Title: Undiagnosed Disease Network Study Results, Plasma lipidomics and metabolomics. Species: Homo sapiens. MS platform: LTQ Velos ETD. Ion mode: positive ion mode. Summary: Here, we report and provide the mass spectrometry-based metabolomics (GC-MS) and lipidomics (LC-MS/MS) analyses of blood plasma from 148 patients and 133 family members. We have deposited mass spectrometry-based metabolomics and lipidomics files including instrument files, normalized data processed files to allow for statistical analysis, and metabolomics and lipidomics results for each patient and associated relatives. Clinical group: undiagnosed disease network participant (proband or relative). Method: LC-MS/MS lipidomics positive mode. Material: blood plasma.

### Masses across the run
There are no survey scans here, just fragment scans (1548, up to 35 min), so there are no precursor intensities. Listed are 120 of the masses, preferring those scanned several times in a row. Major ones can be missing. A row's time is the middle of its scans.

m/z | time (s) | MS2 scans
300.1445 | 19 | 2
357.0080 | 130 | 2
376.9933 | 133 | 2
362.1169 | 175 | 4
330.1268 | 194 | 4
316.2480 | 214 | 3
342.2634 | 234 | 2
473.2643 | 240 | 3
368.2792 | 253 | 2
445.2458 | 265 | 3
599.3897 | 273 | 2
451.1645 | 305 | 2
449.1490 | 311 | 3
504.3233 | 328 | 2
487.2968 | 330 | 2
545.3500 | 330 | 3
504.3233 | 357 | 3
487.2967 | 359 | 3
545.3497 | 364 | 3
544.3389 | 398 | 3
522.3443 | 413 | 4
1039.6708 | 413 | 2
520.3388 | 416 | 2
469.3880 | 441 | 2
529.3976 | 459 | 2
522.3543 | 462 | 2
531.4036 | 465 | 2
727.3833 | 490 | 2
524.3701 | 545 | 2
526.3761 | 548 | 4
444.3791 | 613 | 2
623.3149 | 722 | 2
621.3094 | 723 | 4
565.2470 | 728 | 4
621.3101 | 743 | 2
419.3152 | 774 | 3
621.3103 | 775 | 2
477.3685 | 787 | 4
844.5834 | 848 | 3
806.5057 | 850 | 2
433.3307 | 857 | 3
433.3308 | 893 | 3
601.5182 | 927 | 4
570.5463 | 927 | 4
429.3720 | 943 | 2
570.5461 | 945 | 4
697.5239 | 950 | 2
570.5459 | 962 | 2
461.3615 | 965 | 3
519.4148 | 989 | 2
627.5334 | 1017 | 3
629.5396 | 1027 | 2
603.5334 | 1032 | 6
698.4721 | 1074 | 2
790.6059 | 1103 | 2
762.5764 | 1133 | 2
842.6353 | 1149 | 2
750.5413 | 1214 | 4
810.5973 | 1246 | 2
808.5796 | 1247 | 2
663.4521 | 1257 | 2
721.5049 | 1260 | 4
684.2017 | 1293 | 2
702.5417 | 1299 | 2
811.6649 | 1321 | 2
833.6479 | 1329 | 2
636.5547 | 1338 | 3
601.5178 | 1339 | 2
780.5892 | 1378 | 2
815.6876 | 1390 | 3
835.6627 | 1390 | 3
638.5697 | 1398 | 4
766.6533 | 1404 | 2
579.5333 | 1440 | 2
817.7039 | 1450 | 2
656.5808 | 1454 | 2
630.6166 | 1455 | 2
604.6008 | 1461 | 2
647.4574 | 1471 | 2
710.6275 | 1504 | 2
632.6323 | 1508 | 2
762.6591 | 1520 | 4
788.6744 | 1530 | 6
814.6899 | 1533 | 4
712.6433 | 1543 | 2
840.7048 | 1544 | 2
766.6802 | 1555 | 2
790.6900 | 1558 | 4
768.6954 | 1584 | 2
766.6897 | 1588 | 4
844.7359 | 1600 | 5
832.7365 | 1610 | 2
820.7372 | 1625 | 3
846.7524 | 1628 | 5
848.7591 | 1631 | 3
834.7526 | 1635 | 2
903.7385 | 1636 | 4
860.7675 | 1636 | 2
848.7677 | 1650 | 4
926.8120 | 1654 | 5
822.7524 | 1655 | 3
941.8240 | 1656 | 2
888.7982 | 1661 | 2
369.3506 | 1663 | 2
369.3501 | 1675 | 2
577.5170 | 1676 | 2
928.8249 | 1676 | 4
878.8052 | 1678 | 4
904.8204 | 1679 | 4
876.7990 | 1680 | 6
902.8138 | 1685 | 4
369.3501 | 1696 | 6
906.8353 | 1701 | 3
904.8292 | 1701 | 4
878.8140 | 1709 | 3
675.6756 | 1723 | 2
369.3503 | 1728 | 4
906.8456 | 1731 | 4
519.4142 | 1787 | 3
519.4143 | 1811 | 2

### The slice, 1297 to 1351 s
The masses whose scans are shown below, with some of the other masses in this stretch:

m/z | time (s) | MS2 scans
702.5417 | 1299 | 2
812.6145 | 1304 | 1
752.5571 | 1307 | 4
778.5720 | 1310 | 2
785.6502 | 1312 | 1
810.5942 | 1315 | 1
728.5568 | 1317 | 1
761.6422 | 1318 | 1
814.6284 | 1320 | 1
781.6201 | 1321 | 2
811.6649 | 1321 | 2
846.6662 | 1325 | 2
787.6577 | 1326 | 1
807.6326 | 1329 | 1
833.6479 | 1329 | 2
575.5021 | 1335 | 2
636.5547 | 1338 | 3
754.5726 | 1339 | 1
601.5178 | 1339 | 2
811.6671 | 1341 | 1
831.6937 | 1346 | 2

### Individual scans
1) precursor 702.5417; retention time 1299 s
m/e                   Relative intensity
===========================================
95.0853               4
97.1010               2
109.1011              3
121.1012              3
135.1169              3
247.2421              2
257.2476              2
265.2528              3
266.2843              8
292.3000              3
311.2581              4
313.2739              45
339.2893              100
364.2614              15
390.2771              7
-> Composition C39H77NO7P+; not identified further.
Fragment ions:
m/z 266.2843 C18H36N+
m/z 313.2739 C19H37O3+
m/z 339.2893 C21H39O3+
m/z 364.2614 C18H39NO4P+
m/z 390.2771 C20H41NO4P+

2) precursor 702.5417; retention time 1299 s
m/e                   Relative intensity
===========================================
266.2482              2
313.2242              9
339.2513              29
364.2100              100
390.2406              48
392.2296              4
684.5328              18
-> Ion formula probably C39H77NO7P+.

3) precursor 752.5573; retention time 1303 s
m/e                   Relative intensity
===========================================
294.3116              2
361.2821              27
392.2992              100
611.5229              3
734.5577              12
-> Ion formula probably C43H79NO7P+. This scan alone may not settle the call.

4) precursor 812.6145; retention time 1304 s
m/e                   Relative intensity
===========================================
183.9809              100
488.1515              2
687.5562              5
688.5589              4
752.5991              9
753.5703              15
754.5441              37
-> Ion formula probably C46H87NO8P+. This scan alone may not settle the call.

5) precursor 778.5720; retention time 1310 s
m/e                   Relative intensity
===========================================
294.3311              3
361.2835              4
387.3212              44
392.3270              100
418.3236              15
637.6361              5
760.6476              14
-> Ion formula probably C45H81NO7P+. This scan alone may not settle the call.
Fragment ions:
m/z 392.3270 C21H47NO3P+

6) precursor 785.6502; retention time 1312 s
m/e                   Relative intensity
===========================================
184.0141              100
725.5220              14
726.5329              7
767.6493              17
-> Probably SM 40:2;O2, C45H89N2O6P, as [M+H]+.

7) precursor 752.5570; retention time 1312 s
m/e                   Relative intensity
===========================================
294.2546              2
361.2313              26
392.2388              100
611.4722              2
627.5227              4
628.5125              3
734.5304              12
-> Ion formula probably C43H79NO7P+. This scan alone may not settle the call.

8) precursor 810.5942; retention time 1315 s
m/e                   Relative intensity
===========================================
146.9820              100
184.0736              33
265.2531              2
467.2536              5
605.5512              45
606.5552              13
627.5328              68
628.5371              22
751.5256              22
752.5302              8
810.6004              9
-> Ion formula probably C44H86NNaO8P+. This scan alone may not settle the call.
Fragment ions:
m/z 146.9820 C2H5NaO4P+
m/z 467.2536 C23H41NaO6P+
m/z 751.5256 C41H77NaO8P+ (C3H9N lost)
m/z 810.6004 precursor

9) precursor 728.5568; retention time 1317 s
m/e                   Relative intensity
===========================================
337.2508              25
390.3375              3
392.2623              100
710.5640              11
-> Probably PE 36:1, C41H80NO8P, as [M+H-H2O]+. This scan alone may not settle the call.
Fragment ions:
m/z 337.2508 C17H38O4P+

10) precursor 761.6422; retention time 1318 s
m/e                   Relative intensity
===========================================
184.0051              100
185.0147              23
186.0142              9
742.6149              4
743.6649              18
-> Ion formula probably C43H88N2O6P+. The selected precursor is its M+2 isotope peak.

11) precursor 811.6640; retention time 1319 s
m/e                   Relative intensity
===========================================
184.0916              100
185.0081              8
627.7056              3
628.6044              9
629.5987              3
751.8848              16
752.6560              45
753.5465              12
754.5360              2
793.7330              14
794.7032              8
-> Ion formula probably C47H92N2O6P+. This scan alone may not settle the call. Much of the strong signal is not assigned to this ion.

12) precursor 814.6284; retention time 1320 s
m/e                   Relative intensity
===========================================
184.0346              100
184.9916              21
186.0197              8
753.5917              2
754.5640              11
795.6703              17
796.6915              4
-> Ion formula probably C46H89NO8P+.

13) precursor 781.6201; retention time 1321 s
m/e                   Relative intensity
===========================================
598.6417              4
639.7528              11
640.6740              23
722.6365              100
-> Ion formula probably C43H87N2NaO6P+. This scan alone may not settle the call.

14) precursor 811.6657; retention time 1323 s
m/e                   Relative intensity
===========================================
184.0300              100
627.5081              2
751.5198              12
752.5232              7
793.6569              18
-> Ion formula probably C47H92N2O6P+. This scan alone may not settle the call.

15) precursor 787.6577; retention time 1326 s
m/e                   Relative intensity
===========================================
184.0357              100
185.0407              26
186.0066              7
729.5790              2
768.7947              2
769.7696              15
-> Ion formula probably C45H90N2O6P+. The selected precursor is its M+2 isotope peak.

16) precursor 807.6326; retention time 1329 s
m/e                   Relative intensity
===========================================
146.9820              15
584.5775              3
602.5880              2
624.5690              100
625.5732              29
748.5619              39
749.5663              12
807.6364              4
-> Lipid SM 40:2;O2 (C45H89N2O6P, [M+Na]+); chains and positions are not fixed.
Fragment ions:
m/z 146.9820 C2H5NaO4P+
m/z 748.5619 C42H80NNaO6P+ (C3H9N lost)
m/z 807.6364 precursor

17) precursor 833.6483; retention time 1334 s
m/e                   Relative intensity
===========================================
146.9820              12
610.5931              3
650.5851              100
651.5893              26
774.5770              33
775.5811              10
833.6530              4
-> C47H91N2NaO6P+; most likely C47H91N2O6P as [M+Na]+. No structure assigned. Class: Sphingolipids.
Fragment ions:
m/z 146.9820 C2H5NaO4P+
m/z 774.5770 C44H82NNaO6P+ (C3H9N lost)
m/z 833.6530 precursor

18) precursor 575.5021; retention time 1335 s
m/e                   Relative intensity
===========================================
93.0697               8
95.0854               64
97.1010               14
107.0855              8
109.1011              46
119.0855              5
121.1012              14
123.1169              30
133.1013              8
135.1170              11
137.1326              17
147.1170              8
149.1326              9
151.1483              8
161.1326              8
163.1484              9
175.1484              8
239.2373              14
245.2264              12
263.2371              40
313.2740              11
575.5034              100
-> Composition C37H67O4+; not identified further. Class: Glycerolipids.
Fragment ions:
m/z 93.0697 C7H9+
m/z 95.0854 C7H11+
m/z 97.1010 C7H13+
m/z 107.0855 C8H11+
m/z 109.1011 C8H13+
m/z 119.0855 C9H11+
m/z 121.1012 C9H13+
m/z 123.1169 C9H15+
m/z 133.1013 C10H13+
m/z 135.1170 C10H15+
m/z 137.1326 C10H17+
m/z 147.1170 C11H15+
m/z 149.1326 C11H17+
m/z 151.1483 C11H19+
m/z 161.1326 C12H17+
m/z 163.1484 C12H19+
m/z 175.1484 C13H19+
m/z 239.2373 C16H31O+
m/z 245.2264 C18H29+
m/z 263.2371 C18H31O+
m/z 313.2740 C19H37O3+
m/z 575.5034 precursor

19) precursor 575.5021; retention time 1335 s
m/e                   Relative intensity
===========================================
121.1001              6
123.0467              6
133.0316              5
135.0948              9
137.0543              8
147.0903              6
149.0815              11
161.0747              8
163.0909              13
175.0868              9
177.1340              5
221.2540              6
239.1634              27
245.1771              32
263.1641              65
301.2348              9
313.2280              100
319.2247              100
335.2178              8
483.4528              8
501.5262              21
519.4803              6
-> Composition C37H67O4+; not identified further. This scan alone may not settle the call.

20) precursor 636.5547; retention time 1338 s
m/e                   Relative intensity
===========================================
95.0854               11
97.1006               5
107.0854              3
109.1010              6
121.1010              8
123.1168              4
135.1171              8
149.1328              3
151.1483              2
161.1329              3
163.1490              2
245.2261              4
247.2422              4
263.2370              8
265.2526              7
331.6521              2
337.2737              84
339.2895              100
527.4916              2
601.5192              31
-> The fragments point to diacylglycerol: DG 18:1_18:2, C39H70O5, [M+NH4]+.
Fragment ions:
m/z 95.0854 C7H11+
m/z 97.1006 C7H13+
m/z 109.1010 C8H13+
m/z 121.1010 C9H13+
m/z 135.1171 C10H15+
m/z 245.2261 C18H29+
m/z 263.2370 C18H31O+
m/z 265.2526 C18H33O+
m/z 337.2737 C21H37O3+
m/z 339.2895 C21H39O3+
m/z 601.5192 C39H69O4+ (H2O + NH3 lost)

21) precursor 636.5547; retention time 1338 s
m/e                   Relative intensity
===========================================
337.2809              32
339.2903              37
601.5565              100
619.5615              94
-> Ion formula probably C39H74NO5+. Much of the strong signal is not assigned to this ion.

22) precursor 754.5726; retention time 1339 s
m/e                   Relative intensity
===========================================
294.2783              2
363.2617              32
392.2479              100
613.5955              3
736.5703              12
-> Ion formula probably C43H81NO7P+.

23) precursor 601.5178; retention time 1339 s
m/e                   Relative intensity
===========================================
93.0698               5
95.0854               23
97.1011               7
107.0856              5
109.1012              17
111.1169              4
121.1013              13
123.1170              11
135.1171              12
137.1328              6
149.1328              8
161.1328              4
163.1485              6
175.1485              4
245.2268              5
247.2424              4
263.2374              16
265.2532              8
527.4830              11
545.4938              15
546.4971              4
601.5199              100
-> Comes out with scan 20, and together they fit one molecule, C39H70O5, as [M+NH4]+ there and [M+H-H2O]+ here. The ion is then C39H69O4+.
Fragment ions:
m/z 93.0698 C7H9+
m/z 95.0854 C7H11+
m/z 97.1011 C7H13+
m/z 107.0856 C8H11+
m/z 109.1012 C8H13+
m/z 111.1169 C8H15+
m/z 121.1013 C9H13+
m/z 123.1170 C9H15+
m/z 135.1171 C10H15+
m/z 137.1328 C10H17+
m/z 149.1328 C11H17+
m/z 161.1328 C12H17+
m/z 163.1485 C12H19+
m/z 175.1485 C13H19+
m/z 245.2268 C18H29+
m/z 247.2424 C18H31+
m/z 263.2374 C18H31O+
m/z 265.2532 C18H33O+
m/z 527.4830 C36H63O2+ (C3H6O2 lost)
m/z 545.4938 C36H65O3+ (C3H4O lost)
m/z 601.5199 precursor

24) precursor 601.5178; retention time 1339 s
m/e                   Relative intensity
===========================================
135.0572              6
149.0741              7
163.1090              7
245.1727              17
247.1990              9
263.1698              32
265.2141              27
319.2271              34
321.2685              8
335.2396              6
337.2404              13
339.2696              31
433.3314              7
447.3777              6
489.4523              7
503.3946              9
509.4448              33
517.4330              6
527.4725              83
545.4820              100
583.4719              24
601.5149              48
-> Comes out with scan 20, and together they fit one molecule, C39H70O5, as [M+NH4]+ there and [M+H-H2O]+ here. The ion is then C39H69O4+.

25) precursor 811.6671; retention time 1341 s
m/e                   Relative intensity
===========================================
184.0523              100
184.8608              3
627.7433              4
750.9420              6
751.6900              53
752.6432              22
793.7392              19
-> C47H92N2O6P+; most likely C47H91N2O6P as [M+H]+. No structure assigned. Class: Sphingolipids. This scan alone may not settle the call.

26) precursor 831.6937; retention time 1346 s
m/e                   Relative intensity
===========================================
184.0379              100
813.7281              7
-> C47H96N2O7P+; most likely C47H95N2O7P as [M+H]+. No structure assigned. This scan alone may not settle the call.
Fragment ions:
m/z 184.0379 C4H11NO5P+

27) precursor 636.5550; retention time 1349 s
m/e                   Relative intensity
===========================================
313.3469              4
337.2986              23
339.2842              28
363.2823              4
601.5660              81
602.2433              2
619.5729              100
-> Ion formula probably C39H74NO5+. This scan alone may not settle the call. Much of the strong signal is not assigned to this ion.

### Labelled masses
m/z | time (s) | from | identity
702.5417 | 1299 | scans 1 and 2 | C39H77NO7P+
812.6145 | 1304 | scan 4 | tentatively C46H87NO8P+
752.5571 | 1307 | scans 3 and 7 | tentatively C43H79NO7P+
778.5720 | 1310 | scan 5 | tentatively C45H81NO7P+
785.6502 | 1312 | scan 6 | likely SM 40:2;O2, C45H89N2O6P [M+H]+
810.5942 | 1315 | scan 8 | tentatively C44H86NNaO8P+
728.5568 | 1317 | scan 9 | likely PE 36:1, C41H80NO8P [M+H-H2O]+
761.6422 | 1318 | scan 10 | perhaps an isotope peak of C43H88N2O6P+
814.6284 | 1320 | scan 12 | tentatively C46H89NO8P+
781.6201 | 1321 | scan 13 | tentatively C43H87N2NaO6P+
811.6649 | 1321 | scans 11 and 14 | tentatively C47H92N2O6P+ (the spectrum may be mixed)
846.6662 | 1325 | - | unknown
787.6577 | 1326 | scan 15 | perhaps an isotope peak of C45H90N2O6P+
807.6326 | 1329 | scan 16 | SM 40:2;O2, C45H89N2O6P [M+Na]+
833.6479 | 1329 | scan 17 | probably C47H91N2O6P [M+Na]+
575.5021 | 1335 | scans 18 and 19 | C37H67O4+
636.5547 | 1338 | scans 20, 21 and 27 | DG 18:1_18:2, C39H70O5 [M+NH4]+
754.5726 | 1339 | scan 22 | tentatively C43H81NO7P+
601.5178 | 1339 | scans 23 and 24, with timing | probably [M+H-H2O]+ of the molecule that gives 636.5547 (DG 18:1_18:2)
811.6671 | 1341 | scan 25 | probably C47H91N2O6P [M+H]+
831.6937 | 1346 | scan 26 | probably C47H95N2O7P [M+H]+

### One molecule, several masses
- At 1338 s, 2 masses probably come from one molecule, DG 18:1_18:2 (C39H70O5): 636.5547 [M+NH4]+ and 601.5178 [M+H-H2O]+.